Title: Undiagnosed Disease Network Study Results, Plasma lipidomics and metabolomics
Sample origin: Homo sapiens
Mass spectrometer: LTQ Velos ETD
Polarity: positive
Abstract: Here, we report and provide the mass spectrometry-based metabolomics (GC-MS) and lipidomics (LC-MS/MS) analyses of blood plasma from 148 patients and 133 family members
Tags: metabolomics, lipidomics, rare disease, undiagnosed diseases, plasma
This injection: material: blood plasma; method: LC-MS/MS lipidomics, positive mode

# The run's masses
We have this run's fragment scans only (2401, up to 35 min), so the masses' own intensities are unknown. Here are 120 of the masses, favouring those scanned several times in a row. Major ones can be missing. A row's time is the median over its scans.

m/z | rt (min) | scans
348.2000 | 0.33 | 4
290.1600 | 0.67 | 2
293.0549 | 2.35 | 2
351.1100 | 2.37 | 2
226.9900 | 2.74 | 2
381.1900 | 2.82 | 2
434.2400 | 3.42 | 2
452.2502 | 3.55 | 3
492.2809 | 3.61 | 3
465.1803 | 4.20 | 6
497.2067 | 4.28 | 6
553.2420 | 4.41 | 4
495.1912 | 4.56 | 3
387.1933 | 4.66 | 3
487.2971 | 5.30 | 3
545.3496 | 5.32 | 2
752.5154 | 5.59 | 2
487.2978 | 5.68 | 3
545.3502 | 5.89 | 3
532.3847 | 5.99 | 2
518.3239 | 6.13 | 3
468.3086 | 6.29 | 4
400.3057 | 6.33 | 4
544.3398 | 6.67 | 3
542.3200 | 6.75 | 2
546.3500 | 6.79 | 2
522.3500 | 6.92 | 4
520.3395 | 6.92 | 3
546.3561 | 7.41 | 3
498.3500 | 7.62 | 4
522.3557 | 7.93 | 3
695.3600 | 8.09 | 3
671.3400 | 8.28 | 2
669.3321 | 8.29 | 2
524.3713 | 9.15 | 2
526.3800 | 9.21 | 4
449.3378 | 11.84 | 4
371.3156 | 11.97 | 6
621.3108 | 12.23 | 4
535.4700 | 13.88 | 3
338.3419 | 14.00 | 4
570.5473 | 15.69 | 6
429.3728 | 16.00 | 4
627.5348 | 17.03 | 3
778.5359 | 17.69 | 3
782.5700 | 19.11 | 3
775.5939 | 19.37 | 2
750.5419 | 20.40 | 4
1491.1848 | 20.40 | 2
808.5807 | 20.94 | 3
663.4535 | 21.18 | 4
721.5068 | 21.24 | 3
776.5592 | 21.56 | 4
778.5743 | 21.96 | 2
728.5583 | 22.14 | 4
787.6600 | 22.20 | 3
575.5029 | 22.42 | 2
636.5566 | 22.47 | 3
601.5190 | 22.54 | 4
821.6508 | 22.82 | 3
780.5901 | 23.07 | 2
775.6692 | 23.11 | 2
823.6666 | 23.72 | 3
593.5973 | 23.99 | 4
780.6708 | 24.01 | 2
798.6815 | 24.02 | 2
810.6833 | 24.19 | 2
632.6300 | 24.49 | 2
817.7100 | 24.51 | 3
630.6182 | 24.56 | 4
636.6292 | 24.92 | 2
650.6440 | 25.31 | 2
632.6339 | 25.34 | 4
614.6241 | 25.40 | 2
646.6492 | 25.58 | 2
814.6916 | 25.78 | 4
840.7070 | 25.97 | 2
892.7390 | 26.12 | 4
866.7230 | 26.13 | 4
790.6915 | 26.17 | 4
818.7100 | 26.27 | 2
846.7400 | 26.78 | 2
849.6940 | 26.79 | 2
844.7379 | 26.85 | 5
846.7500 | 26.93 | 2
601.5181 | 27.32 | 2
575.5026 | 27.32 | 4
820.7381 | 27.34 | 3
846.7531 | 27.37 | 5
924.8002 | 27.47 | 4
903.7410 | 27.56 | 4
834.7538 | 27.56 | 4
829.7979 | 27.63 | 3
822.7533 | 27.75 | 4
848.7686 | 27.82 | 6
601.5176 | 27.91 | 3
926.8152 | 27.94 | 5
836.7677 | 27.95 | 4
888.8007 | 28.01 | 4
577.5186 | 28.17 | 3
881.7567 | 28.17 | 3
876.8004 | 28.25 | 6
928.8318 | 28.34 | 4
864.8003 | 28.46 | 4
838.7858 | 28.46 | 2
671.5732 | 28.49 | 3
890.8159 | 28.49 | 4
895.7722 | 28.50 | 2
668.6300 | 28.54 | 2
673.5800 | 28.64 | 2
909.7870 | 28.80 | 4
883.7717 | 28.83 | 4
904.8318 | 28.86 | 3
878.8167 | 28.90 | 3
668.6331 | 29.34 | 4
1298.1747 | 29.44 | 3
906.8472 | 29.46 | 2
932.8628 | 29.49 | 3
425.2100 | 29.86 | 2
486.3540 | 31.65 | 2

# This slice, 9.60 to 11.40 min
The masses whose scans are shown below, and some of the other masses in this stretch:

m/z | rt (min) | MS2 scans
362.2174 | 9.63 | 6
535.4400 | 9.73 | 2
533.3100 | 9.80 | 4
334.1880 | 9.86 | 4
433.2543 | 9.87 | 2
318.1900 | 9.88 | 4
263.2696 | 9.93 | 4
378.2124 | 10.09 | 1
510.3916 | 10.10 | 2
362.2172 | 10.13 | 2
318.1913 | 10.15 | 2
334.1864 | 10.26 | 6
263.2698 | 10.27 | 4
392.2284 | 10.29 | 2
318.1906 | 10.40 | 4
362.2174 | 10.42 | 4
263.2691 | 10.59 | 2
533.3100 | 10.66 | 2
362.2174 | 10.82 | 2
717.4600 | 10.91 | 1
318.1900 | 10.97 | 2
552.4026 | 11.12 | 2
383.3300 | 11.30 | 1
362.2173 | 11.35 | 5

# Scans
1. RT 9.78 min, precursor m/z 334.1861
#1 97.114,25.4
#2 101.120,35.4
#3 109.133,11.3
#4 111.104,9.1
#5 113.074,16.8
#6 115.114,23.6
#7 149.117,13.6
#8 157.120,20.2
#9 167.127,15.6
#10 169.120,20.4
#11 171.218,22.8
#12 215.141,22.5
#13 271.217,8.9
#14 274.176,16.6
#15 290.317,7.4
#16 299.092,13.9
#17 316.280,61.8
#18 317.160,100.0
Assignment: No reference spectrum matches. No formula scored well. Neutral losses: NH3 to 317.160. By mass alone: 149.117 C7H17O3+.

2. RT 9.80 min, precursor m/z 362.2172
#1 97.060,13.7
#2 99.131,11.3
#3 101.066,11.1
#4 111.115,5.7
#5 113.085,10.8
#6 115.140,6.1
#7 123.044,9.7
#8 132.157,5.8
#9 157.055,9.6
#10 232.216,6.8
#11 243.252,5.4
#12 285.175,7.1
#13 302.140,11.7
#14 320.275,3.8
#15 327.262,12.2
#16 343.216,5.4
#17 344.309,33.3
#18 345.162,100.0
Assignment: Ion formula C17H32NO7+; adduct and structure open. This scan alone may not settle the call.

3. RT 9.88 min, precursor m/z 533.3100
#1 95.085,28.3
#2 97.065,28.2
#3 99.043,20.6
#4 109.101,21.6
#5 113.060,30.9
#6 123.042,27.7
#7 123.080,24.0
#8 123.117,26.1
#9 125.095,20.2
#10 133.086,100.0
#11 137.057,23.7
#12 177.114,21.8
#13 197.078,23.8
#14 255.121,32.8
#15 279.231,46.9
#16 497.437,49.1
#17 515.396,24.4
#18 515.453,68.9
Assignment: Best ion formula, uncertain: C30H45O8+. This scan alone may not settle the call.

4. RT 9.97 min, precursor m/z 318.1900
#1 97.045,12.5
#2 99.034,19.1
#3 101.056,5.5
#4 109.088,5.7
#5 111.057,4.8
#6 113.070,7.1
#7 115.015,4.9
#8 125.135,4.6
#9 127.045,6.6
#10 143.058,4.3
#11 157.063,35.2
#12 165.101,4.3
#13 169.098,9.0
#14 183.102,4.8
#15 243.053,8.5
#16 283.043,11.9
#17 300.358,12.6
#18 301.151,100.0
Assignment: Ion formula C15H28NO6+; adduct and structure open. This scan alone may not settle the call.

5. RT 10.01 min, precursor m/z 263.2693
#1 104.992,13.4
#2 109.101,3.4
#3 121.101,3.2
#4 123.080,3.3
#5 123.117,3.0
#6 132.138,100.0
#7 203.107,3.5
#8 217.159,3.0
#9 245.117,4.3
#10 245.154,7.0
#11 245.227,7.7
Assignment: Best ion formula, uncertain: C14H35N2O2+. Confidence 0.74.
Peaks:
  m/z 132.138 C7H18NO+ (C7H17NO lost)

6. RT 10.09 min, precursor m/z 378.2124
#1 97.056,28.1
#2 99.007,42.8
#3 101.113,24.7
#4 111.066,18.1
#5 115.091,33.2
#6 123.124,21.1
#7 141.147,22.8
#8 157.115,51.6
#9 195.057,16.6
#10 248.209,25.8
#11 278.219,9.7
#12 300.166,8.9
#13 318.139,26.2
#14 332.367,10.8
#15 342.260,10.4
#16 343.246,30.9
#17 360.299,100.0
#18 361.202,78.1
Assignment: Best ion formula, uncertain: C17H32NO8+. This scan alone may not settle the call.

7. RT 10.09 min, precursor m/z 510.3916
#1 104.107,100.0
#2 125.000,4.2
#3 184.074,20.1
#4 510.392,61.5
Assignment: Probably LPC O-18:0, C26H56NO6P, as [M+H]+. Confidence 0.75.
Peaks:
  m/z 104.107 C5H14NO+
  m/z 125.000 C2H6O4P+
  m/z 184.074 C5H15NO4P+
  m/z 510.392 C26H57NO6P+ (precursor)

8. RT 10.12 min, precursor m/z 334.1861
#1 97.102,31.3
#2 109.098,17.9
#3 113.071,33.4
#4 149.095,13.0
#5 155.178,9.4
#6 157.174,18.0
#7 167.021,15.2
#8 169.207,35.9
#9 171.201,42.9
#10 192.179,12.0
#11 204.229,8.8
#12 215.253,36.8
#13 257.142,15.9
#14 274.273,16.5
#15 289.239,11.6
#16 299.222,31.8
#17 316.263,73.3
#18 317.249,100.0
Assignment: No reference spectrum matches. No formula scored well. By mass alone: 113.071 C5H9N2O+, 97.102 C7H13+.

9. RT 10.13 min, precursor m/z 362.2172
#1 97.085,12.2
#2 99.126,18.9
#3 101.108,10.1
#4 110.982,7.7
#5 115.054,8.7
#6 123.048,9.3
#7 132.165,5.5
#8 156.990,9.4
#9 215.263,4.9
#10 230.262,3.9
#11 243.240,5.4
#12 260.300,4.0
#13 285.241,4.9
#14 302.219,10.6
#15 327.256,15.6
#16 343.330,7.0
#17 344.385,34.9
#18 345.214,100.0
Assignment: Ion formula C17H32NO7+; adduct and structure open. This scan alone may not settle the call.

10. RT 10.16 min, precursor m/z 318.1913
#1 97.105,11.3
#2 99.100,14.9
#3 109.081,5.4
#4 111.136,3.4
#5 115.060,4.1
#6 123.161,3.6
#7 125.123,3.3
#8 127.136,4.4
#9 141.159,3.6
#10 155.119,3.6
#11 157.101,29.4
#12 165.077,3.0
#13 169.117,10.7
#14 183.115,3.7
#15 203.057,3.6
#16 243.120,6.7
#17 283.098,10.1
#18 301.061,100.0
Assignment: Ion formula C15H28NO6+; adduct and structure open. This scan alone may not settle the call. Much of the strong signal is not assigned to this ion.

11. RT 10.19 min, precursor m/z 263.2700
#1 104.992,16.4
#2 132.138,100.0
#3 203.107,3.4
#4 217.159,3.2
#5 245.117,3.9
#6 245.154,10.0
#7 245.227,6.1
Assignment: Best ion formula, uncertain: C14H35N2O2+. Confidence 0.74.
Peaks:
  m/z 132.138 C7H18NO+ (C7H17NO lost)

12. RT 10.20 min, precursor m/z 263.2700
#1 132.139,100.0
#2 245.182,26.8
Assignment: Best ion formula, uncertain: C14H35N2O2+. This scan alone may not settle the call. Confidence 0.73.
Peaks:
  m/z 132.139 C7H18NO+ (C7H17NO lost)

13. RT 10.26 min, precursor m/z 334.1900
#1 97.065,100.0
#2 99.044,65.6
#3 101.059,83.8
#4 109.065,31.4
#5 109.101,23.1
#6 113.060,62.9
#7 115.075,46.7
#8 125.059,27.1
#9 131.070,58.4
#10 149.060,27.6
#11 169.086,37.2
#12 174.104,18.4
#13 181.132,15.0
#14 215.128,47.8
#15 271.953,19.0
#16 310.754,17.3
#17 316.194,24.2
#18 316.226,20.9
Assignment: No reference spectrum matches. No formula scored well. By mass alone: 131.070 C6H11O3+, 115.075 C6H11O2+, 113.060 C6H9O2+, 109.101 C8H13+, 109.065 C7H9O+, 99.044 C5H7O2+, 97.065 C6H9O+.

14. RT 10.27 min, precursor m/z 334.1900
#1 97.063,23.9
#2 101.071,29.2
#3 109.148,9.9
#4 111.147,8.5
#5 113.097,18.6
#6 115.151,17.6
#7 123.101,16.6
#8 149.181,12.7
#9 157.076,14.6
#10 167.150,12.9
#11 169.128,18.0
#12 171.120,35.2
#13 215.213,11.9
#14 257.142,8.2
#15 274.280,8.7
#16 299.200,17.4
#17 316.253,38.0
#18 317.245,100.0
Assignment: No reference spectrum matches. No formula scored well. By mass alone: 157.076 C10H9N2+, 113.097 C7H13O+, 101.071 C4H9N2O+.

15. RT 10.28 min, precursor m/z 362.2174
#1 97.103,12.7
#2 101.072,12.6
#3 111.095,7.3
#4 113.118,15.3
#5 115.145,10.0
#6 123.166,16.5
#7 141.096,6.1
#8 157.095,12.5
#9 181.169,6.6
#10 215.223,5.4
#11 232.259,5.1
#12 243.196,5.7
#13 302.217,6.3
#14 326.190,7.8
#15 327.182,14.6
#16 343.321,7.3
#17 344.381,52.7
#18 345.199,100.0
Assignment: Ion formula C17H32NO7+; adduct and structure open. This scan alone may not settle the call.

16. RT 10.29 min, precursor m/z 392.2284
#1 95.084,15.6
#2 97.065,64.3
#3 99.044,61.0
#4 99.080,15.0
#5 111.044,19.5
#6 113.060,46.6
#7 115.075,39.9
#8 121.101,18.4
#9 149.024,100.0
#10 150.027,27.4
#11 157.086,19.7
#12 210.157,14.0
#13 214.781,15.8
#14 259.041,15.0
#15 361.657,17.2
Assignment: Best ion formula, uncertain: C18H34NO8+. This scan alone may not settle the call. Confidence 0.75.
Peaks:
  m/z 97.065 C6H9O+
  m/z 99.044 C5H7O2+
  m/z 99.080 C6H11O+
  m/z 111.044 C6H7O2+
  m/z 113.060 C6H9O2+
  m/z 115.075 C6H11O2+
  m/z 121.101 C9H13+
  m/z 149.024 C8H5O3+
  m/z 157.086 C8H13O3+

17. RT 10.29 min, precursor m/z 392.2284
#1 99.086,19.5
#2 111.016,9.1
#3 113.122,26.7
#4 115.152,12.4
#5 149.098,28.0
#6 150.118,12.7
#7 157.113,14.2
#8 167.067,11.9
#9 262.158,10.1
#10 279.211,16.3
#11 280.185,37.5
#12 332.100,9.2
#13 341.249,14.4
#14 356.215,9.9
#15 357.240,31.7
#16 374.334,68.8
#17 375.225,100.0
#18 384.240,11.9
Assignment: Best ion formula, uncertain: C18H34NO8+. This scan alone may not settle the call.

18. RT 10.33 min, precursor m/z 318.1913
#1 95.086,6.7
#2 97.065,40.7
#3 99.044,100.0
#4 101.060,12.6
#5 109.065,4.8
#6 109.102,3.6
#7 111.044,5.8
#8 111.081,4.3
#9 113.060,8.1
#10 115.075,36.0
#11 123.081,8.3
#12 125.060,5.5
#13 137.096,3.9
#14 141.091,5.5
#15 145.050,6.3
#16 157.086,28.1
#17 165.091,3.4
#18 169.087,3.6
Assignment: C15H28NO6+; most likely C15H24O6 as [M+NH4]+. No structure assigned. Confidence 0.88.
Peaks:
  m/z 95.086 C7H11+
  m/z 97.065 C6H9O+
  m/z 99.044 C5H7O2+
  m/z 101.060 C5H9O2+
  m/z 109.065 C7H9O+
  m/z 111.044 C6H7O2+
  m/z 111.081 C7H11O+
  m/z 113.060 C6H9O2+
  m/z 115.075 C6H11O2+
  m/z 123.081 C8H11O+ (C7H17NO5 lost)
  m/z 125.060 C7H9O2+ (C8H19NO4 lost)
  m/z 141.091 C8H13O2+ (C7H15NO4 lost)
  m/z 145.050 C6H9O4+ (C9H19NO2 lost)
  m/z 157.086 C8H13O3+ (C7H15NO3 lost)
Ranked candidates for C15H24O6 [M+NH4]+:
  CC=COC1C(C2COC(C)(C)O2)OC2OC(C)(C)OC21: 0.11
  something else: 0.89

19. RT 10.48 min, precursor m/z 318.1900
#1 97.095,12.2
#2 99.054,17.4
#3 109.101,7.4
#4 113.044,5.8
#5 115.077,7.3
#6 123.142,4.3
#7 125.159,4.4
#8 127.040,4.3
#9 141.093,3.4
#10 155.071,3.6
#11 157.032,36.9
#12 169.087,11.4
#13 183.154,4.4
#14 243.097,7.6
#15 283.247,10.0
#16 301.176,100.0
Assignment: Ion formula C15H28NO6+; adduct and structure open. This scan alone may not settle the call. Much of the strong signal is not assigned to this ion.

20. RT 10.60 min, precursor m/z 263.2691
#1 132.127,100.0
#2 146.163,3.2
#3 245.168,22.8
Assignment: Best ion formula, uncertain: C14H35N2O2+. This scan alone may not settle the call.

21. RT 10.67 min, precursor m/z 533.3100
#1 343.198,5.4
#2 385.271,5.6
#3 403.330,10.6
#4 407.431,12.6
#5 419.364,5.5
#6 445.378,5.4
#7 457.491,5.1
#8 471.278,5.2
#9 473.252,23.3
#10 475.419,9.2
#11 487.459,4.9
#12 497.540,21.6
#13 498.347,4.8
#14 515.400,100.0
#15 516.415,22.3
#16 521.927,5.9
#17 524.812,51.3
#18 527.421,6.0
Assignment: Best ion formula, uncertain: C30H45O8+. This scan alone may not settle the call.

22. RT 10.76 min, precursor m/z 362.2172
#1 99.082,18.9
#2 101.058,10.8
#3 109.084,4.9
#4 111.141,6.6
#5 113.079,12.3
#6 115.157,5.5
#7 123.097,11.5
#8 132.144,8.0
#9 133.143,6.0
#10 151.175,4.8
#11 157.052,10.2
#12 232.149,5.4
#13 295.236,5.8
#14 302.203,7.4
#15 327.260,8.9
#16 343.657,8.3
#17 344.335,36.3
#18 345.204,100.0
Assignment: Ion formula C17H32NO7+; adduct and structure open. This scan alone may not settle the call.

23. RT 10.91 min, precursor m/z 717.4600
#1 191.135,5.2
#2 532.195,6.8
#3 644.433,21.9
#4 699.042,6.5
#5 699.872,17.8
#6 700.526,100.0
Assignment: Best ion formula, uncertain: C42H61N4O6+. This scan alone may not settle the call. Much of the strong signal is not assigned to this ion.

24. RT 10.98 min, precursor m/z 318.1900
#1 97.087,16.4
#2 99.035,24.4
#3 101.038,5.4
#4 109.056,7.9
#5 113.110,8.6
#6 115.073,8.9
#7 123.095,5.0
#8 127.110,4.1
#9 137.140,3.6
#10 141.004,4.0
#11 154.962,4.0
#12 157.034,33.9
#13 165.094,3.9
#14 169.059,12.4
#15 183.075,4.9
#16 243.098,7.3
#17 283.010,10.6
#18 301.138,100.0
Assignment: Ion formula C15H28NO6+; adduct and structure open. This scan alone may not settle the call. Much of the strong signal is not assigned to this ion.

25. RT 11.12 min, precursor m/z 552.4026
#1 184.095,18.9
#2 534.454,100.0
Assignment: Best ion formula, uncertain: C28H59NO7P+. This scan alone may not settle the call. Much of the strong signal is not assigned to this ion.

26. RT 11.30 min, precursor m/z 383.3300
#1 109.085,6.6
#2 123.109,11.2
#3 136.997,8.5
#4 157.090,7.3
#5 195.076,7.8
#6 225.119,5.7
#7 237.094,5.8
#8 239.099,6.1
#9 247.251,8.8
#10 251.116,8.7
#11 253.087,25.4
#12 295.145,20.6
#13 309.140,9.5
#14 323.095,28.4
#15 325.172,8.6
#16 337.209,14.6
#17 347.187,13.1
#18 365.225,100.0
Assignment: Best ion formula, uncertain: C27H43O+. This scan alone may not settle the call.

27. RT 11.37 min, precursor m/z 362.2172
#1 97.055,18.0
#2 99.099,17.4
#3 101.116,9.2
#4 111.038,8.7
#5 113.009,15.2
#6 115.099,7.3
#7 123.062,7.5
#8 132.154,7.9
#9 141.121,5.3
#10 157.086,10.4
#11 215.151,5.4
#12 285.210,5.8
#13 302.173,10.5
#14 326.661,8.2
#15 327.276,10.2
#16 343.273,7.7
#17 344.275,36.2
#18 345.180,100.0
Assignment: Ion formula C17H32NO7+; adduct and structure open. This scan alone may not settle the call.

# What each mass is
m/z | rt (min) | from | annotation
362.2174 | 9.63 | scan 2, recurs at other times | probably C17H32NO7+ (perhaps background, or a peak's tail)
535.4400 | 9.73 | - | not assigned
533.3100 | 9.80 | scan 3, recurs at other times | tentatively C30H45O8+ (perhaps background, or a peak's tail)
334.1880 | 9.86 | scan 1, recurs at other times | not assigned (perhaps background, or a peak's tail)
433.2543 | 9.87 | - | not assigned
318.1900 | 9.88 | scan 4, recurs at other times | probably C15H28NO6+ (perhaps background, or a peak's tail)
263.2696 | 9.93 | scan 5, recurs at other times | tentatively C14H35N2O2+ (perhaps background, or a peak's tail)
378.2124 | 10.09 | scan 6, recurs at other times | tentatively C17H32NO8+ (perhaps background, or a peak's tail)
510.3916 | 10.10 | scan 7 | likely LPC O-18:0, C26H56NO6P [M+H]+
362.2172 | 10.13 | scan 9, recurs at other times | probably C17H32NO7+ (perhaps background, or a peak's tail)
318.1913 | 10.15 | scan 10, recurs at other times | probably C15H28NO6+ (the spectrum may be mixed) (perhaps background, or a peak's tail)
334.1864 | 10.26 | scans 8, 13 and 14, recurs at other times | not assigned (perhaps background, or a peak's tail)
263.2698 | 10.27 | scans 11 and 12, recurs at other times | tentatively C14H35N2O2+ (perhaps background, or a peak's tail)
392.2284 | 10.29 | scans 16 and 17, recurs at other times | tentatively C18H34NO8+ (perhaps background, or a peak's tail)
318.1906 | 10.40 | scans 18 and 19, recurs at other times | probably C15H24O6 [M+NH4]+ (perhaps background, or a peak's tail)
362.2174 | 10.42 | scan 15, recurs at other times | probably C17H32NO7+ (perhaps background, or a peak's tail)
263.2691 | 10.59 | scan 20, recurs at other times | tentatively C14H35N2O2+ (perhaps background, or a peak's tail)
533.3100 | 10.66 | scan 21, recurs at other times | tentatively C30H45O8+ (perhaps background, or a peak's tail)
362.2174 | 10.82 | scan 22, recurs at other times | probably C17H32NO7+ (perhaps background, or a peak's tail)
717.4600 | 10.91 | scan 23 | tentatively C42H61N4O6+ (the spectrum may be mixed)
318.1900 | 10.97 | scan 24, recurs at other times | probably C15H28NO6+ (the spectrum may be mixed) (perhaps background, or a peak's tail)
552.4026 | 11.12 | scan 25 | tentatively C28H59NO7P+ (the spectrum may be mixed)
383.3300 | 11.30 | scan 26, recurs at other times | tentatively C27H43O+ (perhaps background, or a peak's tail)
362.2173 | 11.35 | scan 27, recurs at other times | probably C17H32NO7+ (perhaps background, or a peak's tail)